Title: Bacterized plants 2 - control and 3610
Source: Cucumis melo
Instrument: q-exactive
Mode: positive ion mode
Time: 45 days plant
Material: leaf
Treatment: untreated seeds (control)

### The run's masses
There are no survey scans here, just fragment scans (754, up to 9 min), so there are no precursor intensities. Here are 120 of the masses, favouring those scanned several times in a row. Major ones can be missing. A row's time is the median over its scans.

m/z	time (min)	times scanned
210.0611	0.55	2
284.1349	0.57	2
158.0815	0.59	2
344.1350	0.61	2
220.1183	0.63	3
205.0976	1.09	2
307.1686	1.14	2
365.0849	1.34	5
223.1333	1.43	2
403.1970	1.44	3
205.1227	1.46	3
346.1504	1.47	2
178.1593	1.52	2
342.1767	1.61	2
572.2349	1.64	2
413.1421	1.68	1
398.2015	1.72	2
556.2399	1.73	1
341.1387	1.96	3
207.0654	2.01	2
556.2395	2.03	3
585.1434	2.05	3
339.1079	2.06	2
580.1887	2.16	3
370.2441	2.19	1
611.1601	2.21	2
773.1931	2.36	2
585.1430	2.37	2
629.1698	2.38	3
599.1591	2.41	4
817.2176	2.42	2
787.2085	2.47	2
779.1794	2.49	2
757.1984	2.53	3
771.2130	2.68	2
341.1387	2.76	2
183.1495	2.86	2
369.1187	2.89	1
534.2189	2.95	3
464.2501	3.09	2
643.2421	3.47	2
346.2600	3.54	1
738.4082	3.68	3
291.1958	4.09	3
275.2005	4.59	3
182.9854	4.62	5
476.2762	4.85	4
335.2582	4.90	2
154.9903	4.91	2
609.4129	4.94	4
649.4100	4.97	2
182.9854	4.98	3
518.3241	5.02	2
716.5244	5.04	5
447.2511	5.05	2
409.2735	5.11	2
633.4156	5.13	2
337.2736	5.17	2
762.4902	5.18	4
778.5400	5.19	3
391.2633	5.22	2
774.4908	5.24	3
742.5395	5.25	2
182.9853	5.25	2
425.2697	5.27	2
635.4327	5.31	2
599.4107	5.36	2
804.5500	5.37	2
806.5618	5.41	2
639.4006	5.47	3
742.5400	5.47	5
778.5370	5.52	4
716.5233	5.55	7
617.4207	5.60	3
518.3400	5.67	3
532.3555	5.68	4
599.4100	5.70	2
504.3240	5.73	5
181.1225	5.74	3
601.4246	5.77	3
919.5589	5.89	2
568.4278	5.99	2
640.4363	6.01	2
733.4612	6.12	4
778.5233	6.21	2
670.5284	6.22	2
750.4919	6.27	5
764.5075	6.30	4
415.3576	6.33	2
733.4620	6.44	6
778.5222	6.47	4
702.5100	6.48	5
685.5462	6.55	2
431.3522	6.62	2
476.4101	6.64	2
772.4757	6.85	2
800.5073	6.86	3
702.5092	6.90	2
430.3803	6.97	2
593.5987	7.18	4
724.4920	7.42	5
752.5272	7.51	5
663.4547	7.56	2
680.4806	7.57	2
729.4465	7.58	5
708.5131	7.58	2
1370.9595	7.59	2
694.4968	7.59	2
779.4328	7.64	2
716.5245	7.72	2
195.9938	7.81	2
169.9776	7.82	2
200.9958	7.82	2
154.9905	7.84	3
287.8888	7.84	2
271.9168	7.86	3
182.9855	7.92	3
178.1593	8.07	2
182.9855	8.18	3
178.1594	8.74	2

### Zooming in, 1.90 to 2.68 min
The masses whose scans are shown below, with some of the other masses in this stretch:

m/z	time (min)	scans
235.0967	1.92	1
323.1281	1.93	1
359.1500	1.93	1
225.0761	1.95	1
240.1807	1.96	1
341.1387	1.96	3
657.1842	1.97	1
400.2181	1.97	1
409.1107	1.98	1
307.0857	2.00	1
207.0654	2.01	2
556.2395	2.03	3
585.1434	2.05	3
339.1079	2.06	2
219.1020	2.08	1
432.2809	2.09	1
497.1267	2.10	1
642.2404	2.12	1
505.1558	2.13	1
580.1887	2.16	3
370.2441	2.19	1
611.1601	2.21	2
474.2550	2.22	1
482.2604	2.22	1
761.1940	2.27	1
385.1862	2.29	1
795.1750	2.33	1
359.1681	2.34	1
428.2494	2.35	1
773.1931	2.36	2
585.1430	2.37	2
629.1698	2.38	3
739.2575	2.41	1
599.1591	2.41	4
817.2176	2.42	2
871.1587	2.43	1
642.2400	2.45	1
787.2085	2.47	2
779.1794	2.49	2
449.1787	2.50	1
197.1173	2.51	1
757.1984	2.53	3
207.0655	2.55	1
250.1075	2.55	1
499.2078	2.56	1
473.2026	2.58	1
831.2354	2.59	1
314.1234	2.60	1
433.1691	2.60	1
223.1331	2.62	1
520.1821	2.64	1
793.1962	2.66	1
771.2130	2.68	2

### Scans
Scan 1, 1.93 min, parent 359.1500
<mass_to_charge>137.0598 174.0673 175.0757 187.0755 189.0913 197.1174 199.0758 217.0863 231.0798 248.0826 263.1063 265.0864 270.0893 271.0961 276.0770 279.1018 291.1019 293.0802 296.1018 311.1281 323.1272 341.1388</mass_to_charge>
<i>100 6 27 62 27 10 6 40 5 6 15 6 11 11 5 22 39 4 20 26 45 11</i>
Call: Fragment formulas: 323.1272 C20H19O4+, 217.0863 C13H13O3+, 187.0755 C12H11O2+, 137.0598 C8H9O2+. Formula C20H22O6, ion [M+H]+. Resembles pinoresinol (COc1cc(C2OCC3C(c4ccc(O)c(OC)c4)OCC23)ccc1O) but not peak for peak; possibly an isomer.

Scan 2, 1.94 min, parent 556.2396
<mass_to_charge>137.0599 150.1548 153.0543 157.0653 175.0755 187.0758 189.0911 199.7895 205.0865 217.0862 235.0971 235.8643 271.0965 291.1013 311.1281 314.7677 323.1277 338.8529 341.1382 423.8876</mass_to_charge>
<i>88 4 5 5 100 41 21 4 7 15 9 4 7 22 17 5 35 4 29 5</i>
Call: C26H34O12, [M+NH4]+, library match (level 2). SMILES COc1cc(C(O)C2COC(c3ccc(OC4OC(CO)C(O)C(O)C4O)c(OC)c3)C2CO)ccc1O Could also be olivil 4-O-glucopyranoside (COc1cc(CC2(O)COC(c3ccc(OC4OC(CO)C(O)C(O)C4O)c(OC)c3)C2CO)ccc1O).

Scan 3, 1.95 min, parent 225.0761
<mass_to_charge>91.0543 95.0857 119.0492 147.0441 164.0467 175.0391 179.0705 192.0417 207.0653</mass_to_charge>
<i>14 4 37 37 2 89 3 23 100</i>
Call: Fragment formulas: 207.0653 C11H11O4+, 175.0391 C10H7O3+. Sinapic acid, C11H12O5, [M+H]+, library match (level 2). SMILES COc1cc(C=CC(=O)O)cc(OC)c1O Isomers are not excluded.

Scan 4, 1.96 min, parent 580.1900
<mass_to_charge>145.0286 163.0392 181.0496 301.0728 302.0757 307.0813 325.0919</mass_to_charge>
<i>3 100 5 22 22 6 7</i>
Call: Fragment formulas: 325.0919 C15H17O8+, 307.0813 C15H15O7+, 181.0496 C9H9O4+, 163.0392 C9H7O3+. Ion formula C23H34NO16+; adduct and structure open. Confidence 0.95.

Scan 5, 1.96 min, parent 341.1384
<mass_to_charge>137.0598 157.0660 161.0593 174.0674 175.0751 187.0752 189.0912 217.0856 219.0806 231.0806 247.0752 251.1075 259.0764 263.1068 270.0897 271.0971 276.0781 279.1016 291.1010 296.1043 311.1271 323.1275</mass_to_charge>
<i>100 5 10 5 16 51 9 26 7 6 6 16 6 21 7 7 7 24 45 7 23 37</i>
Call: Comes out with scan 1, and the two masses fit one molecule, C20H22O6, as [M+H]+ there and [M+H-H2O]+ here. That would make the ion C20H21O5+.

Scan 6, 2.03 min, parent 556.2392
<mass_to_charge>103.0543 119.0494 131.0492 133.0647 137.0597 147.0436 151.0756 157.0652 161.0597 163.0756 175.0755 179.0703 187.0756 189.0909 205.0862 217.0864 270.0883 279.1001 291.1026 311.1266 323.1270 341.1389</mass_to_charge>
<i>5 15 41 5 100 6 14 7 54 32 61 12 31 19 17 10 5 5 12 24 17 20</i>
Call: Peaks explained: 175.0755 C11H11O2+, 161.0597 C10H9O2+, 137.0597 C8H9O2+, 131.0492 C9H7O+. [M+NH4]+ of C26H34O12; a weak lead is COc1cc(C(OC2OC(CO)C(O)C(O)C2O)C(CO)Oc2ccc(C=CCO)cc2OC)ccc1O or something close to it. Confidence 0.53.

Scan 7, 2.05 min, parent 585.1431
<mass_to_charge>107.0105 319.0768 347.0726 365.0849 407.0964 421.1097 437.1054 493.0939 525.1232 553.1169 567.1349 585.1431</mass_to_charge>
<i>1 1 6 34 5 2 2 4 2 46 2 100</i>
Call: Best ion formula, uncertain: C23H30NaO16+. Confidence 0.66.

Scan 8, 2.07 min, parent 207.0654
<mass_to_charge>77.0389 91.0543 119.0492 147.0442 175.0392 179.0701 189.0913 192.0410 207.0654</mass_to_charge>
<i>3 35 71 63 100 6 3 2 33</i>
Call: Elutes with scan 3, and together they fit one molecule, C11H12O5, as [M+H]+ there and [M+H-H2O]+ here. The ion is then C11H11O4+.

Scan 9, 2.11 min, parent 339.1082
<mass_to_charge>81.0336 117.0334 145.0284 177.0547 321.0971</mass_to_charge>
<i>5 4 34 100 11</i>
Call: Peaks explained: 321.0971 C16H17O7+, 177.0547 C10H9O3+, 145.0284 C9H5O2+. Ion formula C16H19O8+; adduct and structure open. Confidence 1.00.

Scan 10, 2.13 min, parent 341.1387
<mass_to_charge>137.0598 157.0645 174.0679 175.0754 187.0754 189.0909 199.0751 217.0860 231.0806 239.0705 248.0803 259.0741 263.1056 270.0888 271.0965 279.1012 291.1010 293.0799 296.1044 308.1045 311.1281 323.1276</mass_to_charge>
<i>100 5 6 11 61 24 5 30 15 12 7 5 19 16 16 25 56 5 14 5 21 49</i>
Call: Appears at about the same time as scan 1, and the two masses fit one molecule, C20H22O6, as [M+H]+ there and [M+H-H2O]+ here. That would make the ion C20H21O5+.

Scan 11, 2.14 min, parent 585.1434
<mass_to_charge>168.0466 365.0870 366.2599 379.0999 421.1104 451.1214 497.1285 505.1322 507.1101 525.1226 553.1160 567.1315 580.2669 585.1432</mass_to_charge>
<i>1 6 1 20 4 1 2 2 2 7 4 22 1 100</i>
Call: Peaks explained: 567.1315 C23H28NaO15+, 379.0999 C16H20NaO9+. Ion C23H30NaO16+, likely [M+Na]+ of C23H30O16; structure open. Confidence 0.85.

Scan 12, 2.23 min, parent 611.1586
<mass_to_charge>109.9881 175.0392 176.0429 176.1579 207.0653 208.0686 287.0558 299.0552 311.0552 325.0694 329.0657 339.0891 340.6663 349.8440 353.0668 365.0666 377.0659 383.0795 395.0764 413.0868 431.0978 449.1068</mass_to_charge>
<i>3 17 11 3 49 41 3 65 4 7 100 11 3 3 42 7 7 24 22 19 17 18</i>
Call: Ion formula C27H31O16+; adduct and structure open. Confidence 1.00.

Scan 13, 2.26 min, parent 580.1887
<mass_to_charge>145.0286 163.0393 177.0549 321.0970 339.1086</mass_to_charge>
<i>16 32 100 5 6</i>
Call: Best ion formula, uncertain: C23H34NO16+. This ion alone may not settle the call. Confidence 0.58.

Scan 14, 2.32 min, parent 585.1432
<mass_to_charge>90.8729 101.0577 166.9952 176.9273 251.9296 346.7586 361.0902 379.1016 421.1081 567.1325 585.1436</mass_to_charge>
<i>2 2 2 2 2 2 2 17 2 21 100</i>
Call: Ion C23H30NaO16+, likely [M+Na]+ of C23H30O16; structure open. A better scan would help confirm this. Confidence 0.79.

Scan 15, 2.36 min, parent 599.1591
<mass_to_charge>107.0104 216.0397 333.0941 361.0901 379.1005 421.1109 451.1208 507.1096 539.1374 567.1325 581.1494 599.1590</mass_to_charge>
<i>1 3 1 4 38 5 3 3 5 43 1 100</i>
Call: Ion C24H32NaO16+, likely [M+Na]+ of C24H32O16; structure open. Confidence 0.89.

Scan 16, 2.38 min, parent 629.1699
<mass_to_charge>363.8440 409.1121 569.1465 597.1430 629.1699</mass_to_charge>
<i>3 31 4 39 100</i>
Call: Peaks explained: 597.1430 C24H30NaO16+, 569.1465 C23H30NaO15+. Best ion formula, uncertain: C25H34NaO17+. Confidence 0.60.

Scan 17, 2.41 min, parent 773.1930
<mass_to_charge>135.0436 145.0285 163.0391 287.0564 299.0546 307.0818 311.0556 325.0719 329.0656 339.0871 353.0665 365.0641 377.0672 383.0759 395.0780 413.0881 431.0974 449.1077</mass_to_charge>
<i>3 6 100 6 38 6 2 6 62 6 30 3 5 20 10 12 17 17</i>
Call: Fragment formulas: 329.0656 C17H13O7+, 163.0391 C9H7O3+. Ion C36H37O19+, likely [M+H]+ of C36H36O19; structure open. Confidence 1.00.
Candidates for C36H36O19 [M+H]+, with the chance of each: O=C(C=Cc1ccc(O)c(O)c1)OCC1OC(OC2C(c3c(O)cc4oc(-c5ccc(O)c(O)c5)cc(=O)c4c3O)OC(CO)C(O)C2O)C(O)C(O)C1O (in silico) 14%; O=C(C=Cc1ccc(O)c(O)c1)OCC1OC(Oc2cc3oc(-c4ccc(O)c(O)c4)cc(=O)c3c(O)c2C2OC(CO)C(O)C(O)C2O)C(O)C(O)C1O (in silico) 6%; none of these 80%

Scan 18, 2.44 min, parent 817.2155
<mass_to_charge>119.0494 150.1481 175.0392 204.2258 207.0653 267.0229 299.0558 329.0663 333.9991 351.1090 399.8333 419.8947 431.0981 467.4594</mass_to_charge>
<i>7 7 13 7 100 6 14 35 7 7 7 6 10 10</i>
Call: Fragments: 329.0663 C17H13O7+, 299.0558 C16H11O6+, 207.0653 C11H11O4+, 175.0392 C10H7O3+. [M+H]+ of C38H40O20; a weak lead is 7-O-(6-sinapoylglucosyl)isoorientin, COc1cc(C=CC(=O)OCC2OC(Oc3cc4oc(-c5ccc(O)c(O)c5)cc(=O)c4c(O)c3C3OC(CO)C(O)C(O)C3O)C(O)C(O)C2O)cc(OC)c1O or something close to it. Confidence 0.52.
Candidates for C38H40O20 [M+H]+, with the chance of each: 7-O-(6-sinapoylglucosyl)isoorientin, COc1cc(C=CC(=O)OCC2OC(Oc3cc4oc(-c5ccc(O)c(O)c5)cc(=O)c4c(O)c3C3OC(CO)C(O)C(O)C3O)C(O)C(O)C2O)cc(OC)c1O 7%; COc1cc(C=CC(=O)OCC2OC(OC3C(c4c(O)cc5oc(-c6ccc(O)c(O)c6)cc(=O)c5c4O)OC(CO)C(O)C3O)C(O)C(O)C2O)cc(OC)c1O (in silico) 5%; none of these 88%

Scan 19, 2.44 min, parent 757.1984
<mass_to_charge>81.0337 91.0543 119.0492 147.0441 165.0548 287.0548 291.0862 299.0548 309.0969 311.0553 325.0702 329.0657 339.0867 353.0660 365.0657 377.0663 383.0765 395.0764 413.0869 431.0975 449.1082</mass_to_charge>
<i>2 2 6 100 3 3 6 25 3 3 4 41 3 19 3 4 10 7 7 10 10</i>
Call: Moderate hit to Isoorientin-2''-O-(6'''-(E)-P-coumaroyl)-glucoside, O=C(C=Cc1ccc(O)cc1)OCC1OC(OC2C(c3c(O)cc4oc(-c5ccc(O)c(O)c5)cc(=O)c4c3O)OC(CO)C(O)C2O)C(O)C(O)C1O; C36H36O18 as [M+H]+. The formula is firmer than the structure.

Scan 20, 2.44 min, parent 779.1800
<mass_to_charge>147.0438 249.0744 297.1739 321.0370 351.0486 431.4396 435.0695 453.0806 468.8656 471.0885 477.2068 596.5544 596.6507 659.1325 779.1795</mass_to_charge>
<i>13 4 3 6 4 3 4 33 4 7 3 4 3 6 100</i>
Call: Comes out with scan 19, and the two masses fit one molecule, C36H36O18, as [M+H]+ there and [M+Na]+ here. From this scan alone: Peaks explained: 471.0885 C21H20NaO11+, 435.0695 C21H16NaO9+, 321.0370 C16H10NaO6+, 147.0438 C9H7O2+. [M+Na]+ of C36H36O18: Isoorientin 2''-[p-coumaroyl-(->6)-glucoside], O=C(C=Cc1ccc(O)cc1)OCC1OC(OC2C(c3c(O)cc4oc(-c5ccc(O)c(O)c5)cc(=O)c4c3O)OC(CO)C(O)C2O)C(O)C(O)C1O, or an isomer much like it. Confidence 0.95. Class: Flavonoids.
Candidates for C36H36O18 [M+Na]+, with the chance of each: Isoorientin 2''-[p-coumaroyl-(->6)-glucoside], O=C(C=Cc1ccc(O)cc1)OCC1OC(OC2C(c3c(O)cc4oc(-c5ccc(O)c(O)c5)cc(=O)c4c3O)OC(CO)C(O)C2O)C(O)C(O)C1O 25%; none of these 75%

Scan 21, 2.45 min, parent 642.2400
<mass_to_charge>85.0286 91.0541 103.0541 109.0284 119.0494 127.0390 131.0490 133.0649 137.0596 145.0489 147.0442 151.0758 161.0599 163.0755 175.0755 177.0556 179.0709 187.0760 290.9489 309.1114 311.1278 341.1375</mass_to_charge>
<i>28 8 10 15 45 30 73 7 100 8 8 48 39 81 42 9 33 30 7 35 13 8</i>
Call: Assigned product ions: 163.0755 C10H11O2+, 137.0596 C8H9O2+, 131.0490 C9H7O+. Ion C29H40NO15+, likely [M+NH4]+ of C29H36O15; structure open. Confidence 0.99.
Candidates for C29H36O15 [M+NH4]+, with the chance of each: COc1cc(C=CCO)ccc1OC(CO)C(O)c1ccc(OC2OC(COC(=O)CC(=O)O)C(O)C(O)C2O)c(OC)c1 (in silico) 6%; COc1cc(C(OC2OC(COC(=O)CC(=O)O)C(O)C(O)C2O)C(CO)Oc2ccc(C=CCO)cc2OC)ccc1O (in silico) 4%; none of these 90%

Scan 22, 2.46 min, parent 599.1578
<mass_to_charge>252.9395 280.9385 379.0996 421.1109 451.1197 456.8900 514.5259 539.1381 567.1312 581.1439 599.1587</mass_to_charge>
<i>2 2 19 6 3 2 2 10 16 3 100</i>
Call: Peaks explained: 567.1312 C23H28NaO15+, 421.1109 C18H22NaO10+, 379.0996 C16H20NaO9+. Ion C24H32NaO16+, likely [M+Na]+ of C24H32O16; structure open. Confidence 0.88.

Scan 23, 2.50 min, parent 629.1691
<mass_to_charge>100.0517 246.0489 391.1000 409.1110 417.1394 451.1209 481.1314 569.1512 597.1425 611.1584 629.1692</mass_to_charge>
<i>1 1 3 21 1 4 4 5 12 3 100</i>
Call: Fragments: 597.1425 C24H30NaO16+, 569.1512 C25H29O15+, 409.1110 C17H22NaO10+. Ion C25H34NaO17+, likely [M+Na]+ of C25H34O17; structure open. Confidence 0.74.

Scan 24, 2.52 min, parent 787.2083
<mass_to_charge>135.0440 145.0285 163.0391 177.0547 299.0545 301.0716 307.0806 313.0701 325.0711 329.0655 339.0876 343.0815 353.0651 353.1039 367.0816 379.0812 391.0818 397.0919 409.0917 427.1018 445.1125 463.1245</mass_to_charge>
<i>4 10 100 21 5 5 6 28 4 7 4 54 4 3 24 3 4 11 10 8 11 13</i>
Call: Fragments: 367.0816 C20H15O7+, 343.0815 C18H15O7+, 313.0701 C17H13O6+, 163.0391 C9H7O3+. Ion C37H39O19+, likely [M+H]+ of C37H38O19; structure open. Confidence 0.99.
Candidates for C37H38O19 [M+H]+, with the chance of each: COc1cc(-c2cc(=O)c3c(O)c(C4OC(CO)C(O)C(O)C4OC4OC(COC(=O)C=Cc5ccc(O)c(O)c5)C(O)C(O)C4O)c(O)cc3o2)ccc1O (in silico) 9%; COc1cc2oc(-c3ccc(O)c(O)c3)cc(=O)c2c(O)c1C1OC(CO)C(O)C(O)C1OC1OC(COC(=O)C=Cc2ccc(O)c(O)c2)C(O)C(O)C1O (in silico) 6%; none of these 85%

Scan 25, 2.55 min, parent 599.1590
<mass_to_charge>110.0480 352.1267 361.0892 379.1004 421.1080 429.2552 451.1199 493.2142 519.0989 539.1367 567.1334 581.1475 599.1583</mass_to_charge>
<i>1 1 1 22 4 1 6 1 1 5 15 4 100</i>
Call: Assigned ions: 581.1475 C24H30NaO15+, 567.1334 C23H28NaO15+, 539.1367 C22H28NaO14+, 451.1199 C19H24NaO11+, 379.1004 C16H20NaO9+, 361.0892 C16H18NaO8+. Ion C24H32NaO16+, likely [M+Na]+ of C24H32O16; structure open. Confidence 0.89.

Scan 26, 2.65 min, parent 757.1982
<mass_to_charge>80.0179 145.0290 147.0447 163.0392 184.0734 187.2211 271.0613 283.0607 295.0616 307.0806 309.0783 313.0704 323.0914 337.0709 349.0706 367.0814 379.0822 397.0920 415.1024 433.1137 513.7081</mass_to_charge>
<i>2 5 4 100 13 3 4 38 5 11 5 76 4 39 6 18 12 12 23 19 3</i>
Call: This mass peaks at the same time as that of scan 20, and together they fit one molecule, C36H36O18, as [M+Na]+ there and [M+H]+ here. From this scan alone: [M+H]+ of C36H36O18; a weak lead is O=C(C=Cc1ccc(O)c(O)c1)OCC1OC(OC2C(c3c(O)cc4oc(-c5ccc(O)cc5)cc(=O)c4c3O)OC(CO)C(O)C2O)C(O)C(O)C1O or something close to it. Confidence 0.53.
Candidates for C36H36O18 [M+H]+, with the chance of each: O=C(C=Cc1ccc(O)c(O)c1)OCC1OC(OC2C(c3c(O)cc4oc(-c5ccc(O)cc5)cc(=O)c4c3O)OC(CO)C(O)C2O)C(O)C(O)C1O 23%; Isovitexin 7-O-(6'''-caffeoyl)-glucopyranoside, O=C(C=Cc1ccc(O)c(O)c1)OCC1OC(Oc2cc3oc(-c4ccc(O)cc4)cc(=O)c3c(O)c2C2OC(CO)C(O)C(O)C2O)C(O)C(O)C1O 8%; none of these 69%

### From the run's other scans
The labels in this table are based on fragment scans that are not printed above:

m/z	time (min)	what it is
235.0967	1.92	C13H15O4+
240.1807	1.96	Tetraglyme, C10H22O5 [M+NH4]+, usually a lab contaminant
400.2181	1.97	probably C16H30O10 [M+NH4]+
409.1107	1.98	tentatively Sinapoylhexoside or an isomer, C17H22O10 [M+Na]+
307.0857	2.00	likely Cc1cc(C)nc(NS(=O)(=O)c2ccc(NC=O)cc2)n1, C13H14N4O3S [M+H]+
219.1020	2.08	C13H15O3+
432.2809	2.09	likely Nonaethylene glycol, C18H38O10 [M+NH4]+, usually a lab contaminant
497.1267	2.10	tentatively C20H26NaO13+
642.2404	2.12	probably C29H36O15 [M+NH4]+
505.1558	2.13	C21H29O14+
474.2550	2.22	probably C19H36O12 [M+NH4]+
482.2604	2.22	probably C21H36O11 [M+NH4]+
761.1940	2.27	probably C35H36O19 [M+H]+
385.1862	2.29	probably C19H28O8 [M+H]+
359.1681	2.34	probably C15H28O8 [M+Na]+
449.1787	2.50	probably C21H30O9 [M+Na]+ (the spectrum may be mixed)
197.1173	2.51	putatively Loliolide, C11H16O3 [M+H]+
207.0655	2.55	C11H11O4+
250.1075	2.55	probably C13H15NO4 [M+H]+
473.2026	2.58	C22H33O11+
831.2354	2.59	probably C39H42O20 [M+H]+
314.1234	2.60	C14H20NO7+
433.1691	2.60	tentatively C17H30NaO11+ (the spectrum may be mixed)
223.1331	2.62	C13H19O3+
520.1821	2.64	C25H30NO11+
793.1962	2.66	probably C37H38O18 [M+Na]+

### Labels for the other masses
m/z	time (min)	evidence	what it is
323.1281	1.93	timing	probably [M+H-2H2O]+ of the molecule that gives 359.1500 (tentatively pinoresinol or an isomer)
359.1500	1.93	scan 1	tentatively pinoresinol or an isomer, C20H22O6 [M+H]+
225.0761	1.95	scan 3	putatively Sinapic acid, C11H12O5 [M+H]+
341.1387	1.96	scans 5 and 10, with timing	probably [M+H-H2O]+ of the molecule that gives 359.1500 (tentatively pinoresinol or an isomer)
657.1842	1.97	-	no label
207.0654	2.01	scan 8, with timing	probably [M+H-H2O]+ of the molecule that gives 225.0761 (putatively Sinapic acid)
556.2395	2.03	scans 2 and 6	putatively COc1cc(C(O)C2COC(c3ccc(OC4OC(CO)C(O)C(O)C4O)c(OC)c3)C2CO)ccc1O or an isomer, C26H34O12 [M+NH4]+
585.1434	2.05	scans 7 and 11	probably C23H30O16 [M+Na]+
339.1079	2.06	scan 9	C16H19O8+
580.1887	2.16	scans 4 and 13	C23H34NO16+
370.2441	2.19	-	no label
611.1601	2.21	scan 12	C27H31O16+
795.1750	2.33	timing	probably [M+Na]+ of the molecule that gives 773.1931 (C36H36O19)
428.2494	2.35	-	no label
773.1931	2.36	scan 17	probably C36H36O19 [M+H]+
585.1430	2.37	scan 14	probably C23H30O16 [M+Na]+
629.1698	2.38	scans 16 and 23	probably C25H34O17 [M+Na]+
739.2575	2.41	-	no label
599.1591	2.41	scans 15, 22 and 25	probably C24H32O16 [M+Na]+
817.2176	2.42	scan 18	tentatively 7-O-(6-sinapoylglucosyl)isoorientin or an isomer, C38H40O20 [M+H]+
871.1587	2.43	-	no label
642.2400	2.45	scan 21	probably C29H36O15 [M+NH4]+
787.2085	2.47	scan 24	probably C37H38O19 [M+H]+
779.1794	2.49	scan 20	Isoorientin 2''-[p-coumaroyl-(->6)-glucoside] or an isomer, C36H36O18 [M+Na]+
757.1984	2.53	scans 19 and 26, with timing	tentatively Isoorientin-2''-O-(6'''-(E)-P-coumaroyl)-glucoside or an isomer, C36H36O18 [M+H]+, though it may just be [M+H]+ of the molecule that gives 779.1794 (C36H36O18)
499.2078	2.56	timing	probably [2M+H]+ of the molecule that gives 250.1075 (C13H15NO4)
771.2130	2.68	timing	probably [M+H]+ of the molecule that gives 793.1962 (C37H38O18)

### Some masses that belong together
- At 1.93 min, 3 masses probably come from one molecule, tentatively pinoresinol or an isomer (C20H22O6): 359.1500 [M+H]+, 341.1387 [M+H-H2O]+ and 323.1281 [M+H-2H2O]+.
- At 1.95 min, 2 masses probably come from one molecule, putatively Sinapic acid (C11H12O5): 225.0761 [M+H]+ and 207.0654 [M+H-H2O]+.
- At 2.36 min, 2 masses probably come from one molecule, C36H36O19: 773.1931 [M+H]+ and 795.1750 [M+Na]+.
- At 2.55 min, 2 masses probably come from one molecule, C13H15NO4: 250.1075 [M+H]+ and 499.2078 [2M+H]+.
- At 2.66 min, 2 masses probably come from one molecule, C37H38O18: 793.1962 [M+Na]+ and 771.2130 [M+H]+.